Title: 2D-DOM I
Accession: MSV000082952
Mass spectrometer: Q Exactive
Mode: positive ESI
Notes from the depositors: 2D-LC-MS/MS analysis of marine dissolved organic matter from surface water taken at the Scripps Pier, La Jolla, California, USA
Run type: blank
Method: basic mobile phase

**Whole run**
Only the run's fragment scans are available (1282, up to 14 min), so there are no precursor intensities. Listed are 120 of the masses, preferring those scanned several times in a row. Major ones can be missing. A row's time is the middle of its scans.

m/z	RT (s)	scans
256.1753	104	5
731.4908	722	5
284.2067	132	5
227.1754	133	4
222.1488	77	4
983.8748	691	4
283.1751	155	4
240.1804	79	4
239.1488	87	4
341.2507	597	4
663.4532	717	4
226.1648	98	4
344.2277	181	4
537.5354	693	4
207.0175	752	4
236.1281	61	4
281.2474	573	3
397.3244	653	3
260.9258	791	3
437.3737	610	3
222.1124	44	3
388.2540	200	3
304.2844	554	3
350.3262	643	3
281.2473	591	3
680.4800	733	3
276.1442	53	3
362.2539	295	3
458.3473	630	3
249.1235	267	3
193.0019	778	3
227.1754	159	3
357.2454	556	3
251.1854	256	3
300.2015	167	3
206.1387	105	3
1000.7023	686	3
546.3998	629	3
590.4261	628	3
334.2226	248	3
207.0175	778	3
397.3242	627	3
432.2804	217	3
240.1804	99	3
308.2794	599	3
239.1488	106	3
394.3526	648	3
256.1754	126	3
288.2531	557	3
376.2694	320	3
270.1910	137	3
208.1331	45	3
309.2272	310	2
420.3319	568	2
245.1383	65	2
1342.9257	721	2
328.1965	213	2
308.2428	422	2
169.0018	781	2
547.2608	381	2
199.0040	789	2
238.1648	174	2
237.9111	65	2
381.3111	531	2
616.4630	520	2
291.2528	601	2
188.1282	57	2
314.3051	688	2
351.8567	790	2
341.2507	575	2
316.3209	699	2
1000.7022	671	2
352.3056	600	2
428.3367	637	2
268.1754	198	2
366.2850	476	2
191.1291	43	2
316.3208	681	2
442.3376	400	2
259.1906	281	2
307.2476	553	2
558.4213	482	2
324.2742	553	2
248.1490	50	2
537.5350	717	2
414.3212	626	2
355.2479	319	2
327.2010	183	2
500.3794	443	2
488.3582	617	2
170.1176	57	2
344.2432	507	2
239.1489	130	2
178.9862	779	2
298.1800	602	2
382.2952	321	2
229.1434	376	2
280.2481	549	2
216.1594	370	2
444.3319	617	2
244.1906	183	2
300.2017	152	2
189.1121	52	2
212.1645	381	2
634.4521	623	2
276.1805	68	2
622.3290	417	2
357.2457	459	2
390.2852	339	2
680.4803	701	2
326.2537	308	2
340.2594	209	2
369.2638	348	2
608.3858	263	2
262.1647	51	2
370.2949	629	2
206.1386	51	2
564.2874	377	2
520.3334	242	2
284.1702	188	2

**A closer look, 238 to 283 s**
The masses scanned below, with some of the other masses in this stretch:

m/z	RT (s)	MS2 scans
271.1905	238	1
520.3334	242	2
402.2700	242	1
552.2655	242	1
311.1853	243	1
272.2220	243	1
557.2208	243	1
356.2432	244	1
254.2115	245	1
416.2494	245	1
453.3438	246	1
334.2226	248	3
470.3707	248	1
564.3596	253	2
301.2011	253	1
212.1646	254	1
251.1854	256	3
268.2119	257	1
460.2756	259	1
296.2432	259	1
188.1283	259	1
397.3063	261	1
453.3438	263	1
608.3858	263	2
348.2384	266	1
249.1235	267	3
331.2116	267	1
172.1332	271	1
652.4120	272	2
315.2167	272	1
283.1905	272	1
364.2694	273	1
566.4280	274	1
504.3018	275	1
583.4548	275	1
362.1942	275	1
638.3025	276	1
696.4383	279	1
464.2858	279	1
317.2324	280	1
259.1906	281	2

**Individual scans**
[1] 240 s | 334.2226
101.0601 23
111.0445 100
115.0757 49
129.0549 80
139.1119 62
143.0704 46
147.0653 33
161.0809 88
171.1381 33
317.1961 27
Likely formula C16H28O6 ([M+NH4]+, ion C16H32NO6+).
Assigned peaks: 101.0601 C5H9O2+; 111.0445 C6H7O2+; 115.0757 C6H11O2+; 129.0549 C6H9O3+; 139.1119 C9H15O+ loss of C7H17NO5; 143.0704 C7H11O3+ loss of C9H21NO3; 147.0653 C6H11O4+ loss of C10H21NO2; 161.0809 C7H13O4+ loss of C9H19NO2; 171.1381 C10H19O2+ loss of C6H13NO4; 317.1961 C16H29O6+ loss of NH3

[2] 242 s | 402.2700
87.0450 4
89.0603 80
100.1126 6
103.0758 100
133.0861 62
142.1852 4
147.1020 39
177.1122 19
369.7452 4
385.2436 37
[M+NH4]+ of C17H36O9, probably COCCOCCOCCOCCOCCOCCOCCOCCO. Likely class: Organooxygen compounds.
Assigned peaks: 87.0450 C4H7O2+; 89.0603 C4H9O2+; 103.0758 C5H11O2+; 133.0861 C6H13O3+; 147.1020 C7H15O3+; 177.1122 C8H17O4+; 385.2436 C17H37O9+ loss of NH3
Chance of each structure for C17H36O9 [M+NH4]+: COCCOCCOCCOCCOCCOCCOCCOCCO (0.76); something else (0.24)

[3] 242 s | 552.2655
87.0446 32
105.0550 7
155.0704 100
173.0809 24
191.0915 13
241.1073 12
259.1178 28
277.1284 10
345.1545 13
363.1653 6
[M+NH4]+ of C24H38O13, probably CC(O)CC(=O)OC(C)CC(=O)OC(C)CC(=O)OC(C)CC(=O)OC(C)CC(=O)OC(C)CC(=O)O. Likely class: Carboxylic acids and derivatives.
Assigned peaks: 87.0446 C4H7O2+; 105.0550 C4H9O3+; 155.0704 C8H11O3+; 173.0809 C8H13O4+; 191.0915 C8H15O5+; 241.1073 C12H17O5+; 259.1178 C12H19O6+; 277.1284 C12H21O7+; 345.1545 C16H25O8+; 363.1653 C16H27O9+ loss of C8H15NO4
Chance of each structure for C24H38O13 [M+NH4]+: CC(O)CC(=O)OC(C)CC(=O)OC(C)CC(=O)OC(C)CC(=O)OC(C)CC(=O)OC(C)CC(=O)O (0.76); something else (0.24)

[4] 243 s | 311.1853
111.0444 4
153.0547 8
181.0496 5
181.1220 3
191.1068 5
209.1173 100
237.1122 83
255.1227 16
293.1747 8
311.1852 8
Tentative composition C17H27O5+.
Assigned peaks: 111.0444 C6H7O2+; 153.0547 C8H9O3+ loss of C9H18O2; 181.0496 C9H9O4+ loss of C8H18O; 191.1068 C12H15O2+ loss of C5H12O3; 209.1173 C12H17O3+ loss of C5H10O2; 237.1122 C13H17O4+ loss of C4H10O; 255.1227 C13H19O5+ loss of C4H8; 293.1747 C17H25O4+ loss of H2O; 311.1852 precursor

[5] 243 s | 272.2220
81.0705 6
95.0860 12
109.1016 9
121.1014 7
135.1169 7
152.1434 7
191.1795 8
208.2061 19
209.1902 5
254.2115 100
Likely formula C15H29NO3 ([M+H]+, ion C15H30NO3+).
Assigned peaks: 81.0705 C6H9+ loss of C9H21NO3; 95.0860 C7H11+ loss of C8H19NO3; 109.1016 C8H13+ loss of C7H17NO3; 121.1014 C9H13+; 135.1169 C10H15+; 152.1434 C10H18N+ loss of C5H12O3; 191.1795 C14H23+; 208.2061 C14H26N+ loss of CH2O2 + H2O; 209.1902 C14H25O+ loss of CH5NO2; 254.2115 C15H28NO2+ loss of H2O
Chance of each structure for C15H29NO3 [M+H]+: 15-amino-15-oxopentadecanoic acid, NC(=O)CCCCCCCCCCCCCC(=O)O (in silico) (0.16); something else (0.84)

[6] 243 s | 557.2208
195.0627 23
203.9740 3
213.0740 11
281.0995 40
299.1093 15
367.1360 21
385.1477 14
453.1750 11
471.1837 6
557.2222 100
Appears at about the same time as scan 3, and the two masses fit one molecule, C24H38O13, as [M+NH4]+ there and [M+Na]+ here. [M+Na]+ of C24H38O13, probably CC(O)CC(=O)OC(C)CC(=O)OC(C)CC(=O)OC(C)CC(=O)OC(C)CC(=O)OC(C)CC(=O)O. Likely class: Carboxylic acids and derivatives.
Assigned peaks: 195.0627 C8H12NaO4+; 213.0740 C8H14NaO5+; 281.0995 C12H18NaO6+; 385.1477 C16H26NaO9+ loss of C8H12O4; 453.1750 C20H30NaO10+ loss of C4H8O3; 471.1837 C20H32NaO11+ loss of C4H6O2; 557.2222 precursor
Chance of each structure for C24H38O13 [M+Na]+: CC(O)CC(=O)OC(C)CC(=O)OC(C)CC(=O)OC(C)CC(=O)OC(C)CC(=O)OC(C)CC(=O)O (0.79); something else (0.21)

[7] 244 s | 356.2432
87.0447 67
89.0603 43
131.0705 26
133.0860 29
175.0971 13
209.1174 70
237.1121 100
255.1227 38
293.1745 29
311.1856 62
Likely formula C19H30O5 ([M+NH4]+, ion C19H34NO5+).
Assigned peaks: 87.0447 C4H7O2+; 131.0705 C6H11O3+; 175.0971 C8H15O4+ loss of C11H19NO; 209.1174 C12H17O3+ loss of C7H17NO2; 255.1227 C13H19O5+ loss of C6H15N; 311.1856 C17H27O5+ loss of C2H7N

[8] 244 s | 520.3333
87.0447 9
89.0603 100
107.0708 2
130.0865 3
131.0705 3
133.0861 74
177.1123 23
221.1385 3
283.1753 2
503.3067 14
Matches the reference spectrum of undecaethylene glycol. Formula C22H46O12, ion [M+NH4]+, structure OCCOCCOCCOCCOCCOCCOCCOCCOCCOCCOCCO. Compound class: Organooxygen compounds.
Assigned peaks: 87.0447 C4H7O2+; 89.0603 C4H9O2+; 131.0705 C6H11O3+; 133.0861 C6H13O3+; 177.1123 C8H17O4+; 221.1385 C10H21O5+; 503.3067 C22H47O12+ loss of NH3

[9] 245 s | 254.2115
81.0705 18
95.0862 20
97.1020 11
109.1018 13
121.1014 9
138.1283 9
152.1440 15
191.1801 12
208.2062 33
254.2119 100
Elutes with scan 5, and together they fit one molecule, C15H29NO3, as [M+H]+ there and [M+H-H2O]+ here. That would make the ion C15H28NO2+.
Assigned peaks: 81.0705 C6H9+ loss of C9H19NO2; 95.0862 C7H11+ loss of C8H17NO2; 97.1020 C7H13+ loss of C8H15NO2; 109.1018 C8H13+ loss of C7H15NO2; 121.1014 C9H13+ loss of C6H15NO2; 138.1283 C9H16N+ loss of C6H12O2; 152.1440 C10H18N+ loss of C5H10O2; 191.1801 C14H23+ loss of CH5NO2; 208.2062 C14H26N+ loss of CH2O2; 254.2119 precursor

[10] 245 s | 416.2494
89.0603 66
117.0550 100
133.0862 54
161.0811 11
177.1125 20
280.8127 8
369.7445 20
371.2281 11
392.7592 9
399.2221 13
Tentatively COC(=O)COCCOCCOCCOCCOCCOCCOCCO or a related isomer (C17H34O10, [M+NH4]+). Likely class: Carboxylic acids and derivatives.
Assigned peaks: 89.0603 C4H9O2+; 117.0550 C5H9O3+; 133.0862 C6H13O3+; 161.0811 C7H13O4+; 177.1125 C8H17O4+; 371.2281 C16H35O9+ loss of CH3NO
Chance of each structure for C17H34O10 [M+NH4]+: COC(=O)COCCOCCOCCOCCOCCOCCOCCO (0.38); something else (0.62)

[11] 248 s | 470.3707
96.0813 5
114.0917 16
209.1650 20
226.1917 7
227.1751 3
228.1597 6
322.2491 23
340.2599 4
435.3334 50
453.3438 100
[M+NH4]+ of C24H44N4O4; best candidate, uncertain: O=C1CCCCCNC(=O)CCCCCNC(=O)CCCCCNC(=O)CCCCCN1.
Assigned peaks: 96.0813 C6H10N+; 114.0917 C6H12NO+; 209.1650 C12H21N2O+; 226.1917 C12H24N3O+; 228.1597 C12H22NO3+; 322.2491 C18H32N3O2+ loss of C6H16N2O2; 435.3334 C24H43N4O3+ loss of H2O + NH3; 453.3438 C24H45N4O4+ loss of NH3
Chance of each structure for C24H44N4O4 [M+NH4]+: O=C1CCCCCNC(=O)CCCCCNC(=O)CCCCCNC(=O)CCCCCN1 (0.63); something else (0.37)

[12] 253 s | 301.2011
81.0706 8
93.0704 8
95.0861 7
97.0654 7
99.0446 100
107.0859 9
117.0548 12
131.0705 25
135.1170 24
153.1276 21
Composition C16H29O5+; not identified further.
Assigned peaks: 81.0706 C6H9+; 93.0704 C7H9+; 95.0861 C7H11+; 97.0654 C6H9O+; 99.0446 C5H7O2+; 107.0859 C8H11+ loss of C8H18O5; 117.0548 C5H9O3+ loss of C11H20O2; 131.0705 C6H11O3+ loss of C10H18O2; 135.1170 C10H15+ loss of C6H14O5; 153.1276 C10H17O+ loss of C6H12O4

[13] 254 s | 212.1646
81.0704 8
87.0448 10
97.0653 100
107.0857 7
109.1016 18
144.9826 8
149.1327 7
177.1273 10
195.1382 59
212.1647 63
Composition C12H22NO2+; not identified further.
Assigned peaks: 81.0704 C6H9+ loss of C6H13NO2; 87.0448 C4H7O2+ loss of C8H15N; 97.0653 C6H9O+ loss of C6H13NO; 107.0857 C8H11+ loss of C4H11NO2; 109.1016 C8H13+ loss of C4H9NO2; 149.1327 C11H17+ loss of CH5NO2; 177.1273 C12H17O+ loss of H2O + NH3; 195.1382 C12H19O2+ loss of NH3; 212.1647 precursor

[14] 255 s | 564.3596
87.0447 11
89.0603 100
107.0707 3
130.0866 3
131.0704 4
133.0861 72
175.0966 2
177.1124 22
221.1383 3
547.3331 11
Neutral formula C24H50O13 ([M+NH4]+); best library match dodecaethylene glycol, SMILES O(CCOCCOCCOCCOCCO)CCOCCOCCOCCOCCOCCOCCO.
Assigned peaks: 87.0447 C4H7O2+; 89.0603 C4H9O2+; 131.0704 C6H11O3+; 133.0861 C6H13O3+; 175.0966 C8H15O4+; 177.1124 C8H17O4+; 221.1383 C10H21O5+; 547.3331 C24H51O13+ loss of NH3

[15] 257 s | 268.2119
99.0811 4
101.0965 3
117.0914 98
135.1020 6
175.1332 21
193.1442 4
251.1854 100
Likely formula C12H26O5 ([M+NH4]+, ion C12H30NO5+). Likely class: Organooxygen compounds.
Assigned peaks: 117.0914 C6H13O2+; 135.1020 C6H15O3+ loss of C6H15NO2; 175.1332 C9H19O3+; 193.1442 C9H21O4+ loss of C3H9NO; 251.1854 C12H27O5+ loss of NH3
Chance of each structure for C12H26O5 [M+NH4]+: 3-[3-[3-(3-hydroxypropoxy)propoxy]propoxy]propan-1-ol, OCCCOCCCOCCCOCCCO (0.22); CC(O)COCC(C)OC(C)COCC(C)O (0.10); CC(O)COC(C)COCC(C)OCC(C)O (0.03); something else (0.65)

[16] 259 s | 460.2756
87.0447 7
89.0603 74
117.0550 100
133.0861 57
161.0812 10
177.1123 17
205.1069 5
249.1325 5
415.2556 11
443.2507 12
[M+NH4]+ of C19H38O11, probably COC(=O)COCCOCCOCCOCCOCCOCCOCCOCCO. Likely class: Carboxylic acids and derivatives.
Assigned peaks: 87.0447 C4H7O2+; 89.0603 C4H9O2+; 117.0550 C5H9O3+; 133.0861 C6H13O3+; 161.0812 C7H13O4+; 177.1123 C8H17O4+; 205.1069 C9H17O5+; 415.2556 C18H39O10+ loss of CH3NO; 443.2507 C19H39O11+ loss of NH3
Chance of each structure for C19H38O11 [M+NH4]+: COC(=O)COCCOCCOCCOCCOCCOCCOCCOCCO (0.73); O=C(O)CCOCCOCCOCCOCCOCCOCCOCCOCCO (0.05); something else (0.22)

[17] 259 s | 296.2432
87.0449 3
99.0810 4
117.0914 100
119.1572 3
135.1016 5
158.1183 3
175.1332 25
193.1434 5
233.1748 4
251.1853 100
[M+NH4]+ of C14H30O5; best candidate, uncertain: CCOCC(C)OCC(C)OCC(C)OCC(C)O. Likely class: Organooxygen compounds.
Assigned peaks: 99.0810 C6H11O+; 117.0914 C6H13O2+; 135.1016 C6H15O3+ loss of C8H19NO2; 193.1434 C9H21O4+ loss of C5H13NO; 251.1853 C12H27O5+ loss of C2H7N
Chance of each structure for C14H30O5 [M+NH4]+: CCOCC(C)OCC(C)OCC(C)OCC(C)O (0.62); 2-[2-[2-(2-ethoxypropoxy)propoxy]propoxy]propan-1-ol, CCOC(C)COC(C)COC(C)COC(C)CO (0.06); something else (0.32)

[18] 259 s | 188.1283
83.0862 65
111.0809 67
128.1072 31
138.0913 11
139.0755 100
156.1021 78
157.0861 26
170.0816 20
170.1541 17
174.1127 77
Likely formula C9H17NO3 ([M+H]+, ion C9H18NO3+). Likely class: Fatty Acyls.
Assigned peaks: 83.0862 C6H11+ loss of C3H7NO3; 111.0809 C7H11O+ loss of C2H7NO2; 128.1072 C7H14NO+ loss of C2H4O2; 138.0913 C8H12NO+; 139.0755 C8H11O2+; 156.1021 C8H14NO2+ loss of CH4O; 157.0861 C8H13O3+ loss of CH5N; 174.1127 C8H16NO3+ loss of CH2
Chance of each structure for C9H17NO3 [M+H]+: methyl 8-amino-8-oxooctanoate, COC(=O)CCCCCCC(N)=O (0.35); 9-amino-9-oxononanoic acid, NC(=O)CCCCCCCC(=O)O (0.04); something else (0.61)

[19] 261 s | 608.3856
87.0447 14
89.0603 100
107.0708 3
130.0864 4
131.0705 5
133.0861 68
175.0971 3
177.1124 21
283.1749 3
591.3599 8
Formula C26H54O14, ion [M+NH4]+. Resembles HO-PEG13-OH (OCCOCCOCCOCCOCCOCCOCCOCCOCCOCCOCCOCCOCCO) but not peak for peak; possibly an isomer.
Assigned peaks: 87.0447 C4H7O2+; 89.0603 C4H9O2+; 133.0861 C6H13O3+; 177.1124 C8H17O4+

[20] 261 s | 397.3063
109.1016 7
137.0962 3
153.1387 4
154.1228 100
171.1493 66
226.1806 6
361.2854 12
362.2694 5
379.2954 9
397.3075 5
Likely formula C22H40N2O4 ([M+H]+, ion C22H41N2O4+). Likely class: Fatty Acyls.
Assigned peaks: 109.1016 C8H13+; 154.1228 C9H16NO+; 171.1493 C9H19N2O+; 226.1806 C13H24NO2+ loss of C9H17NO2; 361.2854 C22H37N2O2+ loss of 2 H2O; 362.2694 C22H36NO3+ loss of H2O + NH3; 379.2954 C22H39N2O3+ loss of H2O; 397.3075 precursor
Chance of each structure for C22H40N2O4 [M+H]+: NC(=O)CC1(CNC(=O)CCCCCCCCCCCC(=O)O)CCCCC1 (in silico) (0.11); something else (0.89)

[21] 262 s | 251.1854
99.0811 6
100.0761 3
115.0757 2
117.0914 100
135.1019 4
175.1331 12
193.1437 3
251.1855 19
Appears at about the same time as scan 15, and together they fit one molecule, C12H26O5, as [M+NH4]+ there and [M+H]+ here. So this ion is probably C12H27O5+.
Assigned peaks: 99.0811 C6H11O+; 117.0914 C6H13O2+ loss of C6H14O3; 175.1331 C9H19O3+ loss of C3H8O2; 251.1855 precursor

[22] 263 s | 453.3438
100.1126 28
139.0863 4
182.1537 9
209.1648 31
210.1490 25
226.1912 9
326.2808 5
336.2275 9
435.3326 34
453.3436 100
Composition C24H45N4O4+; not identified further.
Assigned peaks: 100.1126 C6H14N+; 139.0863 C7H11N2O+; 182.1537 C11H20NO+; 209.1648 C12H21N2O+; 210.1490 C12H20NO2+; 226.1912 C12H24N3O+; 326.2808 C18H36N3O2+ loss of C6H9NO2; 453.3436 precursor

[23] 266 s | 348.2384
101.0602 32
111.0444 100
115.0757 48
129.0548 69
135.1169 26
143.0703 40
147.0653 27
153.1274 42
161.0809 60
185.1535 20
Likely formula C17H30O6 ([M+NH4]+, ion C17H34NO6+). Likely class: Fatty Acyls.
Assigned peaks: 101.0602 C5H9O2+; 111.0444 C6H7O2+; 115.0757 C6H11O2+; 129.0548 C6H9O3+; 135.1169 C10H15+; 143.0703 C7H11O3+; 147.0653 C6H11O4+; 153.1274 C10H17O+ loss of C7H17NO5; 161.0809 C7H13O4+ loss of C10H21NO2; 185.1535 C11H21O2+ loss of C6H13NO4

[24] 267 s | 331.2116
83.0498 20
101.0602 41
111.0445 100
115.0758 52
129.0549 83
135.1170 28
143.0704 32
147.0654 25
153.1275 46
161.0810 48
Appears at about the same time as scan 23, and together they fit one molecule, C17H30O6, as [M+NH4]+ there and [M+H]+ here. So this ion is probably C17H31O6+.
Assigned peaks: 83.0498 C5H7O+; 101.0602 C5H9O2+; 111.0445 C6H7O2+; 115.0758 C6H11O2+; 129.0549 C6H9O3+; 135.1170 C10H15+ loss of C7H16O6; 143.0704 C7H11O3+ loss of C10H20O3; 147.0654 C6H11O4+ loss of C11H20O2; 153.1275 C10H17O+ loss of C7H14O5; 161.0810 C7H13O4+ loss of C10H18O2

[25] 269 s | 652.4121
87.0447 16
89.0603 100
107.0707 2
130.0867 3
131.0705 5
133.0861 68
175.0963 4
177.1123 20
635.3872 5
C28H58O15, [M+NH4]+: HO-PEG14-OH or an isomer (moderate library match). OCCOCCOCCOCCOCCOCCOCCOCCOCCOCCOCCOCCOCCOCCO.
Assigned peaks: 87.0447 C4H7O2+; 89.0603 C4H9O2+; 131.0705 C6H11O3+; 133.0861 C6H13O3+; 175.0963 C8H15O4+; 177.1123 C8H17O4+; 635.3872 C28H59O15+ loss of NH3

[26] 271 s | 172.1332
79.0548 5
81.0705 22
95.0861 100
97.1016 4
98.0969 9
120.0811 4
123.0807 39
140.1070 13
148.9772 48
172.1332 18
Composition C9H18NO2+; not identified further.
Assigned peaks: 79.0548 C6H7+; 81.0705 C6H9+ loss of C3H9NO2; 95.0861 C7H11+ loss of C2H7NO2; 98.0969 C6H12N+ loss of C3H6O2; 123.0807 C8H11O+; 140.1070 C8H14NO+ loss of CH4O; 172.1332 precursor

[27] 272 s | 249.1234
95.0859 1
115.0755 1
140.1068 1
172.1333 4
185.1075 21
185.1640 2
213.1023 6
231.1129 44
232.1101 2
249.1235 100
Likely formula C13H16N2O3 ([M+H]+, ion C13H17N2O3+).
Assigned peaks: 185.1075 C12H13N2+ loss of CH2O2 + H2O; 213.1023 C13H13N2O+ loss of 2 H2O; 231.1129 C13H15N2O2+ loss of H2O; 249.1235 precursor

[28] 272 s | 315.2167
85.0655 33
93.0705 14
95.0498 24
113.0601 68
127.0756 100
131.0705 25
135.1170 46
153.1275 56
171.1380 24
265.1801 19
Likely formula C17H30O5 ([M+H]+, ion C17H31O5+).
Assigned peaks: 85.0655 C5H9O+; 93.0705 C7H9+; 95.0498 C6H7O+; 113.0601 C6H9O2+; 127.0756 C7H11O2+ loss of C10H20O3; 131.0705 C6H11O3+ loss of C11H20O2; 135.1170 C10H15+ loss of C7H16O5; 153.1275 C10H17O+ loss of C7H14O4; 171.1380 C10H19O2+ loss of C7H12O3; 265.1801 C16H25O3+

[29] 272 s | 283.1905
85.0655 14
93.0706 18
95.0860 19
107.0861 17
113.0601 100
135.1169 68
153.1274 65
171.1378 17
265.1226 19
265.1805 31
Composition C16H27O4+; not identified further.
Assigned peaks: 85.0655 C5H9O+ loss of C11H18O3; 93.0706 C7H9+ loss of C9H18O4; 95.0860 C7H11+ loss of C9H16O4; 107.0861 C8H11+ loss of C8H16O4; 113.0601 C6H9O2+ loss of C10H18O2; 135.1169 C10H15+ loss of C6H12O4; 153.1274 C10H17O+ loss of C6H10O3; 171.1378 C10H19O2+ loss of C6H8O2; 265.1805 C16H25O3+ loss of H2O

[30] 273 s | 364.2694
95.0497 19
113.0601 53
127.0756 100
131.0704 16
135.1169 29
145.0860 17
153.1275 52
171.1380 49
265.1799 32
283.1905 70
Likely formula C18H34O6 ([M+NH4]+, ion C18H38NO6+).
Assigned peaks: 95.0497 C6H7O+; 113.0601 C6H9O2+; 127.0756 C7H11O2+; 131.0704 C6H11O3+; 135.1169 C10H15+; 145.0860 C7H13O3+; 153.1275 C10H17O+; 171.1380 C10H19O2+ loss of C8H19NO4; 265.1799 C16H25O3+; 283.1905 C16H27O4+

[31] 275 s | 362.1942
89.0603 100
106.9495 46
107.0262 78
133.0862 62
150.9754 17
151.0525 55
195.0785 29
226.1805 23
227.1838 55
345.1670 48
Composition C14H33ClNO7+; not identified further. Likely class: Organooxygen compounds.
Assigned peaks: 89.0603 C4H9O2+; 107.0262 C4H8ClO+; 133.0862 C6H13O3+; 151.0525 C6H12ClO2+; 195.0785 C8H16ClO3+; 226.1805 C13H24NO2+

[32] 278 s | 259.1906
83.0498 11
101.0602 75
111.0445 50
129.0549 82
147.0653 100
Likely Mono(2-ethylhexyl) adipate, CCCCC(CC)COC(=O)CCCCC(=O)O or a close isomer (C14H26O4, [M+H]+). Likely class: Fatty Acyls.
Assigned peaks: 83.0498 C5H7O+ loss of C9H20O3; 101.0602 C5H9O2+ loss of C9H18O2; 111.0445 C6H7O2+; 129.0549 C6H9O3+ loss of C8H18O; 147.0653 C6H11O4+ loss of C8H16
Chance of each structure for C14H26O4 [M+H]+: Mono(2-ethylhexyl) adipate, CCCCC(CC)COC(=O)CCCCC(=O)O (0.40); Diisobutyl adipate, CC(C)COC(=O)CCCCC(=O)OCC(C)C (0.04); something else (0.56)

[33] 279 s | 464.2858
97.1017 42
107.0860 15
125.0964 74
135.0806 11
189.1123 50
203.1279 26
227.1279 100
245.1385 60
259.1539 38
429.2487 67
Likely formula C22H38O9 ([M+NH4]+, ion C22H42NO9+).
Assigned peaks: 97.1017 C7H13+; 107.0860 C8H11+; 125.0964 C8H13O+; 135.0806 C9H11O+; 189.1123 C9H17O4+; 203.1279 C10H19O4+; 227.1279 C12H19O4+; 245.1385 C12H21O5+; 259.1539 C13H23O5+; 429.2487 C22H37O8+ loss of H2O + NH3
Chance of each structure for C22H38O9 [M+NH4]+: COC(=O)CCCCCCCC(=O)OCC(O)COC(=O)CCCCCCCC(=O)O (in silico) (0.05); COC(=O)CCCCCCCC(=O)OC(CO)COC(=O)CCCCCCCC(=O)O (in silico) (0.04); COC(=O)CCCCCCCC(=O)OCC(CO)OC(=O)CCCCCCCC(=O)O (in silico) (0.04); something else (0.87)

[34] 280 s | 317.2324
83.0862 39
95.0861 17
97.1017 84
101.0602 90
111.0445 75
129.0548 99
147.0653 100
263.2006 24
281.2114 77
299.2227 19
Likely formula C17H32O5 ([M+H]+, ion C17H33O5+).
Assigned peaks: 83.0862 C6H11+; 95.0861 C7H11+; 97.1017 C7H13+; 101.0602 C5H9O2+; 111.0445 C6H7O2+; 129.0548 C6H9O3+ loss of C11H24O2; 147.0653 C6H11O4+ loss of C11H22O; 263.2006 C17H27O2+ loss of 3 H2O; 281.2114 C17H29O3+ loss of 2 H2O; 299.2227 C17H31O4+ loss of H2O

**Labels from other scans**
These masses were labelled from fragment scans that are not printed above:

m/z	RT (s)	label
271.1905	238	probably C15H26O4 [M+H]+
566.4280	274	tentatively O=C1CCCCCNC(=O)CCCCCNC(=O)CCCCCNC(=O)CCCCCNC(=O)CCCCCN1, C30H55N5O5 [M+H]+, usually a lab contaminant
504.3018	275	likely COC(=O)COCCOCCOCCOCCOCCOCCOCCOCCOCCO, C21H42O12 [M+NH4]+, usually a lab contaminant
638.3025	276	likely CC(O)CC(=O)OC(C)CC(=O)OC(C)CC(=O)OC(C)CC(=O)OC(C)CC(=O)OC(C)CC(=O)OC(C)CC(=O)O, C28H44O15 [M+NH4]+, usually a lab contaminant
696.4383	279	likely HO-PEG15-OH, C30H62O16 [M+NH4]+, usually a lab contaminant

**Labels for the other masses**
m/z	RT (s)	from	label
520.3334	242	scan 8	putatively undecaethylene glycol, C22H46O12 [M+NH4]+, usually a lab contaminant
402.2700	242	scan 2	likely COCCOCCOCCOCCOCCOCCOCCOCCO, C17H36O9 [M+NH4]+, usually a lab contaminant
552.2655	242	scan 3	likely CC(O)CC(=O)OC(C)CC(=O)OC(C)CC(=O)OC(C)CC(=O)OC(C)CC(=O)OC(C)CC(=O)O, C24H38O13 [M+NH4]+, usually a lab contaminant
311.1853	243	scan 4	tentatively C17H27O5+
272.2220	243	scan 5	probably C15H29NO3 [M+H]+
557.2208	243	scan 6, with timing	probably [M+Na]+ of the molecule that gives 552.2655 (C24H38O13), usually a lab contaminant
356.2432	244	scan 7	probably C19H30O5 [M+NH4]+
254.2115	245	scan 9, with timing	probably [M+H-H2O]+ of the molecule that gives 272.2220 (C15H29NO3)
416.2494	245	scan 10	tentatively COC(=O)COCCOCCOCCOCCOCCOCCOCCO or an isomer, C17H34O10 [M+NH4]+, usually a lab contaminant
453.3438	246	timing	probably [M+H]+ of the molecule that gives 470.3707 (tentatively O=C1CCCCCNC(=O)CCCCCNC(=O)CCCCCNC(=O)CCCCCN1), usually a lab contaminant
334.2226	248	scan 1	probably C16H28O6 [M+NH4]+
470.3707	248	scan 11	tentatively O=C1CCCCCNC(=O)CCCCCNC(=O)CCCCCNC(=O)CCCCCN1, C24H44N4O4 [M+NH4]+, usually a lab contaminant
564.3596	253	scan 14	putatively dodecaethylene glycol, C24H50O13 [M+NH4]+, usually a lab contaminant
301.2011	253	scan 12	C16H29O5+
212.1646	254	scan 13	C12H22NO2+
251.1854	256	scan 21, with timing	probably [M+H]+ of the molecule that gives 268.2119 (C12H26O5)
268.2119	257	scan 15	probably C12H26O5 [M+NH4]+
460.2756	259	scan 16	likely COC(=O)COCCOCCOCCOCCOCCOCCOCCOCCO, C19H38O11 [M+NH4]+, usually a lab contaminant
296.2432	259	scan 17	tentatively CCOCC(C)OCC(C)OCC(C)OCC(C)O, C14H30O5 [M+NH4]+, usually a lab contaminant
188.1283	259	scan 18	probably C9H17NO3 [M+H]+
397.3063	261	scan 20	probably C22H40N2O4 [M+H]+
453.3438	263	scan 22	C24H45N4O4+
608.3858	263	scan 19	tentatively HO-PEG13-OH or an isomer, C26H54O14 [M+NH4]+, usually a lab contaminant
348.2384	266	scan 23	probably C17H30O6 [M+NH4]+
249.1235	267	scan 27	probably C13H16N2O3 [M+H]+
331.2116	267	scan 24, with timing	probably [M+H]+ of the molecule that gives 348.2384 (C17H30O6)
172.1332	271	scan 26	C9H18NO2+
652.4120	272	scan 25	tentatively HO-PEG14-OH or an isomer, C28H58O15 [M+NH4]+, usually a lab contaminant
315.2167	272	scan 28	probably C17H30O5 [M+H]+
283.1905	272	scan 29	C16H27O4+
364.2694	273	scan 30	probably C18H34O6 [M+NH4]+
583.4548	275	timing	probably [M+NH4]+ of the molecule that gives 566.4280 (C30H55N5O5), usually a lab contaminant
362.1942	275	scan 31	C14H33ClNO7+
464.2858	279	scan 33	probably C22H38O9 [M+NH4]+
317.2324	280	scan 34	probably C17H32O5 [M+H]+
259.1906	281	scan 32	likely Mono(2-ethylhexyl) adipate or an isomer, C14H26O4 [M+H]+, usually a lab contaminant

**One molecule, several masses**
- At 242 s, 2 masses probably come from one molecule, likely CC(O)CC(=O)OC(C)CC(=O)OC(C)CC(=O)OC(C)CC(=O)OC(C)CC(=O)OC(C)CC(=O)O (C24H38O13), usually a lab contaminant: 552.2655 [M+NH4]+ and 557.2208 [M+Na]+.
- At 243 s, 2 masses probably come from one molecule, C15H29NO3: 272.2220 [M+H]+ and 254.2115 [M+H-H2O]+.
- At 248 s, 2 masses probably come from one molecule, tentatively O=C1CCCCCNC(=O)CCCCCNC(=O)CCCCCNC(=O)CCCCCN1 (C24H44N4O4), usually a lab contaminant: 470.3707 [M+NH4]+ and 453.3438 [M+H]+.
- At 257 s, 2 masses probably come from one molecule, C12H26O5: 268.2119 [M+NH4]+ and 251.1854 [M+H]+.
- At 266 s, 2 masses probably come from one molecule, C17H30O6: 348.2384 [M+NH4]+ and 331.2116 [M+H]+.
- At 274 s, 2 masses probably come from one molecule, tentatively O=C1CCCCCNC(=O)CCCCCNC(=O)CCCCCNC(=O)CCCCCNC(=O)CCCCCN1 (C30H55N5O5), usually a lab contaminant: 566.4280 [M+H]+ and 583.4548 [M+NH4]+.